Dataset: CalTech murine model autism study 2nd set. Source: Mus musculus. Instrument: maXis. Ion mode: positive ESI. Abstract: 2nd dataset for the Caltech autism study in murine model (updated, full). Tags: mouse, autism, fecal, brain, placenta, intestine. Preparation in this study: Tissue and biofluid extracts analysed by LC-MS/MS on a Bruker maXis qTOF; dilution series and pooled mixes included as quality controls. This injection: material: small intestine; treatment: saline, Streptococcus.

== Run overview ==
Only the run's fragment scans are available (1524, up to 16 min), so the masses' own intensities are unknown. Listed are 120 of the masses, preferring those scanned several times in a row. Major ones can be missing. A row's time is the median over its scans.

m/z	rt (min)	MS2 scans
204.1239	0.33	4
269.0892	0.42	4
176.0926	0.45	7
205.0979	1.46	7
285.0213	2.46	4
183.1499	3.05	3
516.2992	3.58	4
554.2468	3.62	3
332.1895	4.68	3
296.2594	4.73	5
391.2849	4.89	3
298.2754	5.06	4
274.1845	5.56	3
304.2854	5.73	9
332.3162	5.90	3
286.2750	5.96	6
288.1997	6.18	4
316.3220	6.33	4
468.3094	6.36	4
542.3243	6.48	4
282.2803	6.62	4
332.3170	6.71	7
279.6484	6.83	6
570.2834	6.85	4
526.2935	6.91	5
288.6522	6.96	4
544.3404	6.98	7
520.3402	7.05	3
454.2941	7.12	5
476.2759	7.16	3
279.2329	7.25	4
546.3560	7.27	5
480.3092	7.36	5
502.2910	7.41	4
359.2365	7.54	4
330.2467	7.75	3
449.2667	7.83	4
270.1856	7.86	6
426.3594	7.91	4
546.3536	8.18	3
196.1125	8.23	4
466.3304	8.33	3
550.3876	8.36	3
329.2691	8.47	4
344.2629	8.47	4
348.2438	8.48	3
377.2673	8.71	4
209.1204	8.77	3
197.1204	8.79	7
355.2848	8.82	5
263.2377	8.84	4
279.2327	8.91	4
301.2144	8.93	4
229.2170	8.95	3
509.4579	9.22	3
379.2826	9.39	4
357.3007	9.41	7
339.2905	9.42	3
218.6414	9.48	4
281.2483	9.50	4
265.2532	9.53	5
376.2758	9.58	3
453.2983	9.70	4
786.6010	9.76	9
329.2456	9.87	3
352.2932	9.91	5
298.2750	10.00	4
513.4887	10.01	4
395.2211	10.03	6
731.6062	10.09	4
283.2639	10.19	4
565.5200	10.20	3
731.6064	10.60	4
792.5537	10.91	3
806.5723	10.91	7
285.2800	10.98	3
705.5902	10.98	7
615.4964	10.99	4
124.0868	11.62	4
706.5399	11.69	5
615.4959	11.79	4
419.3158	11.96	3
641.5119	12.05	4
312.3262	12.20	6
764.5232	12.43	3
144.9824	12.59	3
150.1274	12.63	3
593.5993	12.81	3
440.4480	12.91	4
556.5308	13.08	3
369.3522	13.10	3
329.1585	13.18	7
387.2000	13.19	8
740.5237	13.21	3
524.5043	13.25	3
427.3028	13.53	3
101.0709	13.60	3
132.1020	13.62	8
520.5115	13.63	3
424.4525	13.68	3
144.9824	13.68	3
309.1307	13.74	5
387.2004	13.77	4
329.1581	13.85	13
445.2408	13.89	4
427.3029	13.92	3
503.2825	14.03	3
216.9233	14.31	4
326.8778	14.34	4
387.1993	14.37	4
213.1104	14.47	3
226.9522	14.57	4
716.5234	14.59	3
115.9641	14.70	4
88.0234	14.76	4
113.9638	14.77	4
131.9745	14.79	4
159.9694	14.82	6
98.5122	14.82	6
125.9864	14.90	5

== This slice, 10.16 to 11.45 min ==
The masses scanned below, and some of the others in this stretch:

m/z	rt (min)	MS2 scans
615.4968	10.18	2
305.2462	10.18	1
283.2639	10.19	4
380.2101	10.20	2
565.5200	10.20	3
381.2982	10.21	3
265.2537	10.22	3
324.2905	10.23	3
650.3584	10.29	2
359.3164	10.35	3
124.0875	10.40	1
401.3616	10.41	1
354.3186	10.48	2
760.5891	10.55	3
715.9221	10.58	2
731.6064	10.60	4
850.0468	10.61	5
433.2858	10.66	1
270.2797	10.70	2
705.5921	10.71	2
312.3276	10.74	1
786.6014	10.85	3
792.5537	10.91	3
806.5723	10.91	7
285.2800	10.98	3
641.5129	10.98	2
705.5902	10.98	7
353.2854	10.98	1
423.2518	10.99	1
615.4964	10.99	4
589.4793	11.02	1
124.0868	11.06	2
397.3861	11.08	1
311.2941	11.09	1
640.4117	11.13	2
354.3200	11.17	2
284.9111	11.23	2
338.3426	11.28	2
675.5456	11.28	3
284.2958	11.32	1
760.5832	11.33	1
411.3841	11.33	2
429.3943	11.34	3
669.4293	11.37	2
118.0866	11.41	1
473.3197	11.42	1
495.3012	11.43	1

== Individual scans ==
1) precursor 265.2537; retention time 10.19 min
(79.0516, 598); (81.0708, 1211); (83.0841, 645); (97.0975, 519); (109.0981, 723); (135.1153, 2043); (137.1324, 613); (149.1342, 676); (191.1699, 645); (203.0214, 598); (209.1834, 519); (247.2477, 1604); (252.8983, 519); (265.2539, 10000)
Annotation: The ion is C18H33O+.

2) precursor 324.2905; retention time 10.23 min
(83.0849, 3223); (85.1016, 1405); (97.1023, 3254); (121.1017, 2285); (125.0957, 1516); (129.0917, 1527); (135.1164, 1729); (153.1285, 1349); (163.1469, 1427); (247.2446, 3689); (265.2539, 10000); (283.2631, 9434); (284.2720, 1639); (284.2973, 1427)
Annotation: Best ion formula, uncertain: C20H38NO2+. (p = 0.64).
Assigned peaks: 83.0849: C6H11+; 85.1016: C6H13+; 97.1023: C7H13+; 121.1017: C9H13+; 125.0957: C8H13O+; 129.0917: C7H13O2+; 135.1164: C10H15+; 153.1285: C10H17O+; 265.2539: C18H33O+; 283.2631: C18H35O2+

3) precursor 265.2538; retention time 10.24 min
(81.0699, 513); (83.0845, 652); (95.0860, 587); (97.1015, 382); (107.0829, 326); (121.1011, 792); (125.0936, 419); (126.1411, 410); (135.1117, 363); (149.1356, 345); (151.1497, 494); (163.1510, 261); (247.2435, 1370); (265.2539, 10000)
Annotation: The ion is C18H33O+.

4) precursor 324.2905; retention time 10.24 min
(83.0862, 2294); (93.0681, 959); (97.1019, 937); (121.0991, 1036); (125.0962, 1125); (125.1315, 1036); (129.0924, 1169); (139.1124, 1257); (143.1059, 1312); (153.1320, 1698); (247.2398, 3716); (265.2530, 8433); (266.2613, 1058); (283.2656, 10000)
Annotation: The ion is C20H38NO2+. A better scan would help confirm this.

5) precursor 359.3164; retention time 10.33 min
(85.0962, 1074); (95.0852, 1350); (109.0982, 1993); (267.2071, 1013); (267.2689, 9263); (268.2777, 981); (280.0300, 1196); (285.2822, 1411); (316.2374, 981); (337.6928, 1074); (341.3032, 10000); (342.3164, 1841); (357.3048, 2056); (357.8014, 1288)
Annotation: The ion is C21H43O4+.

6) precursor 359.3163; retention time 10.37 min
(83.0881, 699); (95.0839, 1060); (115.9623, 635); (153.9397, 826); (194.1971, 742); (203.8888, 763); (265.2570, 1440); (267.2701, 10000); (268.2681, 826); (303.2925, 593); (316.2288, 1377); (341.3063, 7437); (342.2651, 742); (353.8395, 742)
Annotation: A weak lead: MG 18:0, C21H42O4, [M+H]+. (p = 0.56).
Assigned peaks: 267.2701: C18H35O+; 341.3063: C21H41O3+

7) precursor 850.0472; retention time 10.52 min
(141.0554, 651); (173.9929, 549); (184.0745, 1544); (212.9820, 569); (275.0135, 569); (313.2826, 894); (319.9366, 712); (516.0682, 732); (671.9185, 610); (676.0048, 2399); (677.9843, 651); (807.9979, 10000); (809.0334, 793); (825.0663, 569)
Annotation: Losses from the precursor: C3H6 to 807.9979. By mass alone: 141.0554 C7H9O3+.

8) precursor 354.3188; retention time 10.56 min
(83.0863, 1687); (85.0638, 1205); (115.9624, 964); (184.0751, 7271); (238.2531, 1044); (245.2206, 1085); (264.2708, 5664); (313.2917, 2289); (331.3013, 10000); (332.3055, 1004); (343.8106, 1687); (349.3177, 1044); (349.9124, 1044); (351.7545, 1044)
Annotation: By mass alone: 83.0863 C6H11+.

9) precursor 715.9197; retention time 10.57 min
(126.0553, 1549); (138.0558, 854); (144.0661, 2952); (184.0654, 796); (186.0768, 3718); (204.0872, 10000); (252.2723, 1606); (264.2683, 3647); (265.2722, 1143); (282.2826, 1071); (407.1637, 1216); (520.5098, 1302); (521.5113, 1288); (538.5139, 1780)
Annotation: By mass alone: 144.0661 C6H10NO3+, 138.0558 C7H8NO2+, 126.0553 C6H8NO2+.

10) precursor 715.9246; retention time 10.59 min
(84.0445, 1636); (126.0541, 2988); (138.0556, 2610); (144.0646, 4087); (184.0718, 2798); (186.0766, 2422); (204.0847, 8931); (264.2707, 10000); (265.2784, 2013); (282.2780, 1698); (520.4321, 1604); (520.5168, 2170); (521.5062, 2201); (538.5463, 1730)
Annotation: By mass alone: 138.0556 C7H8NO2+, 84.0445 C4H6NO+. Commonly read as 84.0445 (glutamate or glutamine fragment), though other structures fit.

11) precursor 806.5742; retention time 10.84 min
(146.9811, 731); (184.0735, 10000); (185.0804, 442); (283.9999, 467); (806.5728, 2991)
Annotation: Best ion formula, uncertain: C46H81NO8P+. (p = 0.78).
Assigned peaks: 184.0735: C5H15NO4P+; 185.0804: C9H13O4+; 806.5728: C46H81NO8P+ (precursor)

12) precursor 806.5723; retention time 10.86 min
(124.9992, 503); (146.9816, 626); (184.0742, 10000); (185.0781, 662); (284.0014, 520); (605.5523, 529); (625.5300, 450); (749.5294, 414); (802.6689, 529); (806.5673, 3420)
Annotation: Likely the lipid PC 38:6 (C46H80NO8P, [M+H]+). (p = 0.74).
Assigned peaks: 124.9992: C2H6O4P+; 184.0742: C5H15NO4P+; 605.5523: C39H73O4+; 806.5673: C46H81NO8P+ (precursor)

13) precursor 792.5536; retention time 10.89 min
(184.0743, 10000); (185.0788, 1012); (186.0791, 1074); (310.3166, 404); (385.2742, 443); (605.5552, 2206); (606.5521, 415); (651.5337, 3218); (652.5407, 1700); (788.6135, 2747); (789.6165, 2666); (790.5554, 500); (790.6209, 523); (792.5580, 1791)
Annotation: The ion is C45H79NO8P+.

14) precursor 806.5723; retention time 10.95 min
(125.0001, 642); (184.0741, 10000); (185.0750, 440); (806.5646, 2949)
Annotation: Ion C46H81NO8P+, likely [M+H]+ of C46H80NO8P; structure open. A better scan would help confirm this. (p = 0.88).
Assigned peaks: 125.0001: C2H6O4P+; 184.0741: C5H15NO4P+; 806.5646: C46H81NO8P+ (precursor)

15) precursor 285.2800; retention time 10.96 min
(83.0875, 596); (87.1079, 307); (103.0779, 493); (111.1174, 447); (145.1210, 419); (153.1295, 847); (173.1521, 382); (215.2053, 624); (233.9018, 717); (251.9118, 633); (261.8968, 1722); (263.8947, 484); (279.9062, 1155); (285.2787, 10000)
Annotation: The ion is C18H37O2+. A better scan would help confirm this.

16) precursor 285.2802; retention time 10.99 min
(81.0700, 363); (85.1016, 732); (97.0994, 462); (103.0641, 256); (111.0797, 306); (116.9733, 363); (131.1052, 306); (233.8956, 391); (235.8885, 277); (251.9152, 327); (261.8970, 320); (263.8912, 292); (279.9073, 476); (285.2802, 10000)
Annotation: By mass alone: 85.1016 C6H13+, 81.0700 C6H9+.

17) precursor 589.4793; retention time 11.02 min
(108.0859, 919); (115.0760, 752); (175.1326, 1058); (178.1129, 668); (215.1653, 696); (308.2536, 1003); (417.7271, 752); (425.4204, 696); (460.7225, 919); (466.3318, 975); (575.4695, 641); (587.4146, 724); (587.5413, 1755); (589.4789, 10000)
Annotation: By mass alone: 115.0760 C6H11O2+.

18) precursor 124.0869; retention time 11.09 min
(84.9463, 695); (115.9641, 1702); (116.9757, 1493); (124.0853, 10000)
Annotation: Reads as inorganic or metal-containing ion. (p = 0.80)

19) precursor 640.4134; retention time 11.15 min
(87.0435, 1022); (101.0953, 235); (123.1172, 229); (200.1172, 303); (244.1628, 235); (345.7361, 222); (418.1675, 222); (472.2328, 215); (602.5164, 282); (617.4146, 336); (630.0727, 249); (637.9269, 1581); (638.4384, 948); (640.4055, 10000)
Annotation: By mass alone: 123.1172 C9H15+, 87.0435 C4H7O2+.

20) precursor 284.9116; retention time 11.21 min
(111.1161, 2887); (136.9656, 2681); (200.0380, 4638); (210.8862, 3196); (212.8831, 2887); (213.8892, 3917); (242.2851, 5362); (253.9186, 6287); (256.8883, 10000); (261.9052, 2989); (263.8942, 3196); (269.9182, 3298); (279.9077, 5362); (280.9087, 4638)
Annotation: Reads as inorganic or metal-containing ion. (p = 0.65)

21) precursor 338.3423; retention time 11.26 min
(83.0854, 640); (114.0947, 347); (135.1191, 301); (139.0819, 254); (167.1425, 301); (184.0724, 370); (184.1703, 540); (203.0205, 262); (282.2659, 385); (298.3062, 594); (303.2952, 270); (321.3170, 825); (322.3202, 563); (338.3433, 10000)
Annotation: Losses from the precursor: NH3 to 321.3170. By mass alone: 83.0854 C6H11+.

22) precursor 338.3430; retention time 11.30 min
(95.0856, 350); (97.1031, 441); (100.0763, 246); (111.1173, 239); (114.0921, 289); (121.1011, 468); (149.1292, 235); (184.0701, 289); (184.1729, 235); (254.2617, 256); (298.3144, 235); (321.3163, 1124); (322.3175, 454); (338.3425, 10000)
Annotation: Likely the lipid FA 22:1 amide (C22H43NO, [M+H]+). (p = 0.74).
Assigned peaks: 95.0856: C7H11+; 100.0763: C5H10NO+; 111.1173: C8H15+; 114.0921: C6H12NO+; 121.1011: C9H13+; 321.3163: C22H41O+; 338.3425: C22H44NO+ (precursor)

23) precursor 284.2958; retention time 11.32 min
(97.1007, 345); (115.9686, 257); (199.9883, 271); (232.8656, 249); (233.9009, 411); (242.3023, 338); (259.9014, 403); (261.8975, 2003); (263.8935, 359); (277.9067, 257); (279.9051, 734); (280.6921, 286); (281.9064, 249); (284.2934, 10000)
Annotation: By mass alone: 97.1007 C7H13+.

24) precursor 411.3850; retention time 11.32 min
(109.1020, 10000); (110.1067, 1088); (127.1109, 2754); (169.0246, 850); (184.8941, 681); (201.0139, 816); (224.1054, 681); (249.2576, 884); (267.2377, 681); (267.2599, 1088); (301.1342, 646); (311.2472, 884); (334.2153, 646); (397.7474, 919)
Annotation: Best ion formula, uncertain: C26H51O3+. (p = 0.77).
Assigned peaks: 109.1020: C8H13+; 249.2576: C18H33+

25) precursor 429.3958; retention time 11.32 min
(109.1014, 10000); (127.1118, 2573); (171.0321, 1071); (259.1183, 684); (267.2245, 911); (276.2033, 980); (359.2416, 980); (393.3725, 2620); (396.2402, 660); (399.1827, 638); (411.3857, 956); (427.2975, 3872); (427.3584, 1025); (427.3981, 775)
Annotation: Best ion formula, uncertain: C26H53O4+. (p = 0.80).
Assigned peaks: 109.1014: C8H13+; 127.1118: C8H15O+; 393.3725: C26H49O2+; 411.3857: C26H51O3+

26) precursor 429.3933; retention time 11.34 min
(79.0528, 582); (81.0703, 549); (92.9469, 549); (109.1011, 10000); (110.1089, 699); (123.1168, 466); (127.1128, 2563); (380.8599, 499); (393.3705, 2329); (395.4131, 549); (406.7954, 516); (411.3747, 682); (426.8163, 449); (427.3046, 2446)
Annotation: Best ion formula, uncertain: C26H53O4+. A better scan would help confirm this. (p = 0.80).
Assigned peaks: 81.0703: C6H9+; 109.1011: C8H13+; 123.1168: C9H15+; 127.1128: C8H15O+

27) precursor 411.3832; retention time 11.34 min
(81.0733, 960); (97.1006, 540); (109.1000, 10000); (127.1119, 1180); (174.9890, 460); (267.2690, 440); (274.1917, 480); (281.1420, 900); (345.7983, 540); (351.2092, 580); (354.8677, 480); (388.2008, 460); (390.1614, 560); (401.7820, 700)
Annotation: Best ion formula, uncertain: C26H51O3+.

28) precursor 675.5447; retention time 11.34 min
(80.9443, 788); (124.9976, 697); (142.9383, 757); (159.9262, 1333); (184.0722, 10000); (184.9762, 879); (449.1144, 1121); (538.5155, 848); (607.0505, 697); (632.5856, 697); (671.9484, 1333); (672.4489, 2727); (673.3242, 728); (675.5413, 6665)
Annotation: The ion is C37H76N2O6P+.

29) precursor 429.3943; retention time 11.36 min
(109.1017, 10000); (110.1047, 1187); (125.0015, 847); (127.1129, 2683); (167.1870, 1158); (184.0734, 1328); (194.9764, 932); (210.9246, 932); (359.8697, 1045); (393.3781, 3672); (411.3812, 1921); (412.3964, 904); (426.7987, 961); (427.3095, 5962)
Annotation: Best ion formula, uncertain: C26H53O4+.

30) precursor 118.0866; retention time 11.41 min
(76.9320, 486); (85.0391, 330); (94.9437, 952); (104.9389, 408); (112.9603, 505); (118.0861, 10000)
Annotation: The ion is C5H12NO2+.

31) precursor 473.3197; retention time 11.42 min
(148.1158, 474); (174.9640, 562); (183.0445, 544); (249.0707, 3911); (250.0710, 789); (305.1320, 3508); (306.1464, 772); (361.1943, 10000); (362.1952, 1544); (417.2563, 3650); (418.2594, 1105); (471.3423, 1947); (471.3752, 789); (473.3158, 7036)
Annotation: Losses from the precursor: C4H8 to 417.2563. Tentative formulas, best first: C28H45N2O2S+ 0.16.

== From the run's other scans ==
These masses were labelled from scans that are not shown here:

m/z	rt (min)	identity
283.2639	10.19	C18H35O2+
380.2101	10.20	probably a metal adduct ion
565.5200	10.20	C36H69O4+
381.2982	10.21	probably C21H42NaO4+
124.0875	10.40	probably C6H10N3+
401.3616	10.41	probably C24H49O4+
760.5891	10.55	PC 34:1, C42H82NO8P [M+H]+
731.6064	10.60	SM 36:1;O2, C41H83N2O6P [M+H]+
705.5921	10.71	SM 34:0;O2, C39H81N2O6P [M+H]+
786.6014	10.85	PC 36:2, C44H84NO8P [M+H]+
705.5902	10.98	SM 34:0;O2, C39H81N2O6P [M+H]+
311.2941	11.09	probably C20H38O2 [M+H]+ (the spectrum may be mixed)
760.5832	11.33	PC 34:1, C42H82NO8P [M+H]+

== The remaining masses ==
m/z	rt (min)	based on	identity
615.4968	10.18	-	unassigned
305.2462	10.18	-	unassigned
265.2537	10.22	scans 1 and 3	probably C18H33O+
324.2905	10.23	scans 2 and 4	tentatively C20H38NO2+
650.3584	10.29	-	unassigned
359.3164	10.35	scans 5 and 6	tentatively MG 18:0, C21H42O4 [M+H]+
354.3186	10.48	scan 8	unassigned
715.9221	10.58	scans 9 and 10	unassigned
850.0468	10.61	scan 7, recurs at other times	unassigned (perhaps background, or a peak's tail)
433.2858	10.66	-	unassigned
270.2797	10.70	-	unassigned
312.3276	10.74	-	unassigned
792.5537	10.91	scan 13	probably C45H79NO8P+
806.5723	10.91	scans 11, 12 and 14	likely PC 38:6, C46H80NO8P [M+H]+
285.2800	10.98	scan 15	probably C18H37O2+
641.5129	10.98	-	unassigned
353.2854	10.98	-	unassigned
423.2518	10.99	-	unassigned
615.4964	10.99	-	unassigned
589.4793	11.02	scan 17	unassigned
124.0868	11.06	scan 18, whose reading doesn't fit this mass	unassigned
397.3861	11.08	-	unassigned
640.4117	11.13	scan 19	unassigned
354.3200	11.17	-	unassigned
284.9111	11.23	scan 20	probably an inorganic or metal-containing ion
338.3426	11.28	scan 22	likely FA 22:1 amide, C22H43NO [M+H]+, usually a lab contaminant
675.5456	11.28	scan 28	probably C37H76N2O6P+
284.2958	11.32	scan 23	unassigned
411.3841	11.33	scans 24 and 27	tentatively C26H51O3+
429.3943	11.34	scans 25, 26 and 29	tentatively C26H53O4+
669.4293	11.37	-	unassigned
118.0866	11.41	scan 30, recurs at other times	probably C5H12NO2+ (perhaps background, or a peak's tail)
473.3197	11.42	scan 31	unassigned
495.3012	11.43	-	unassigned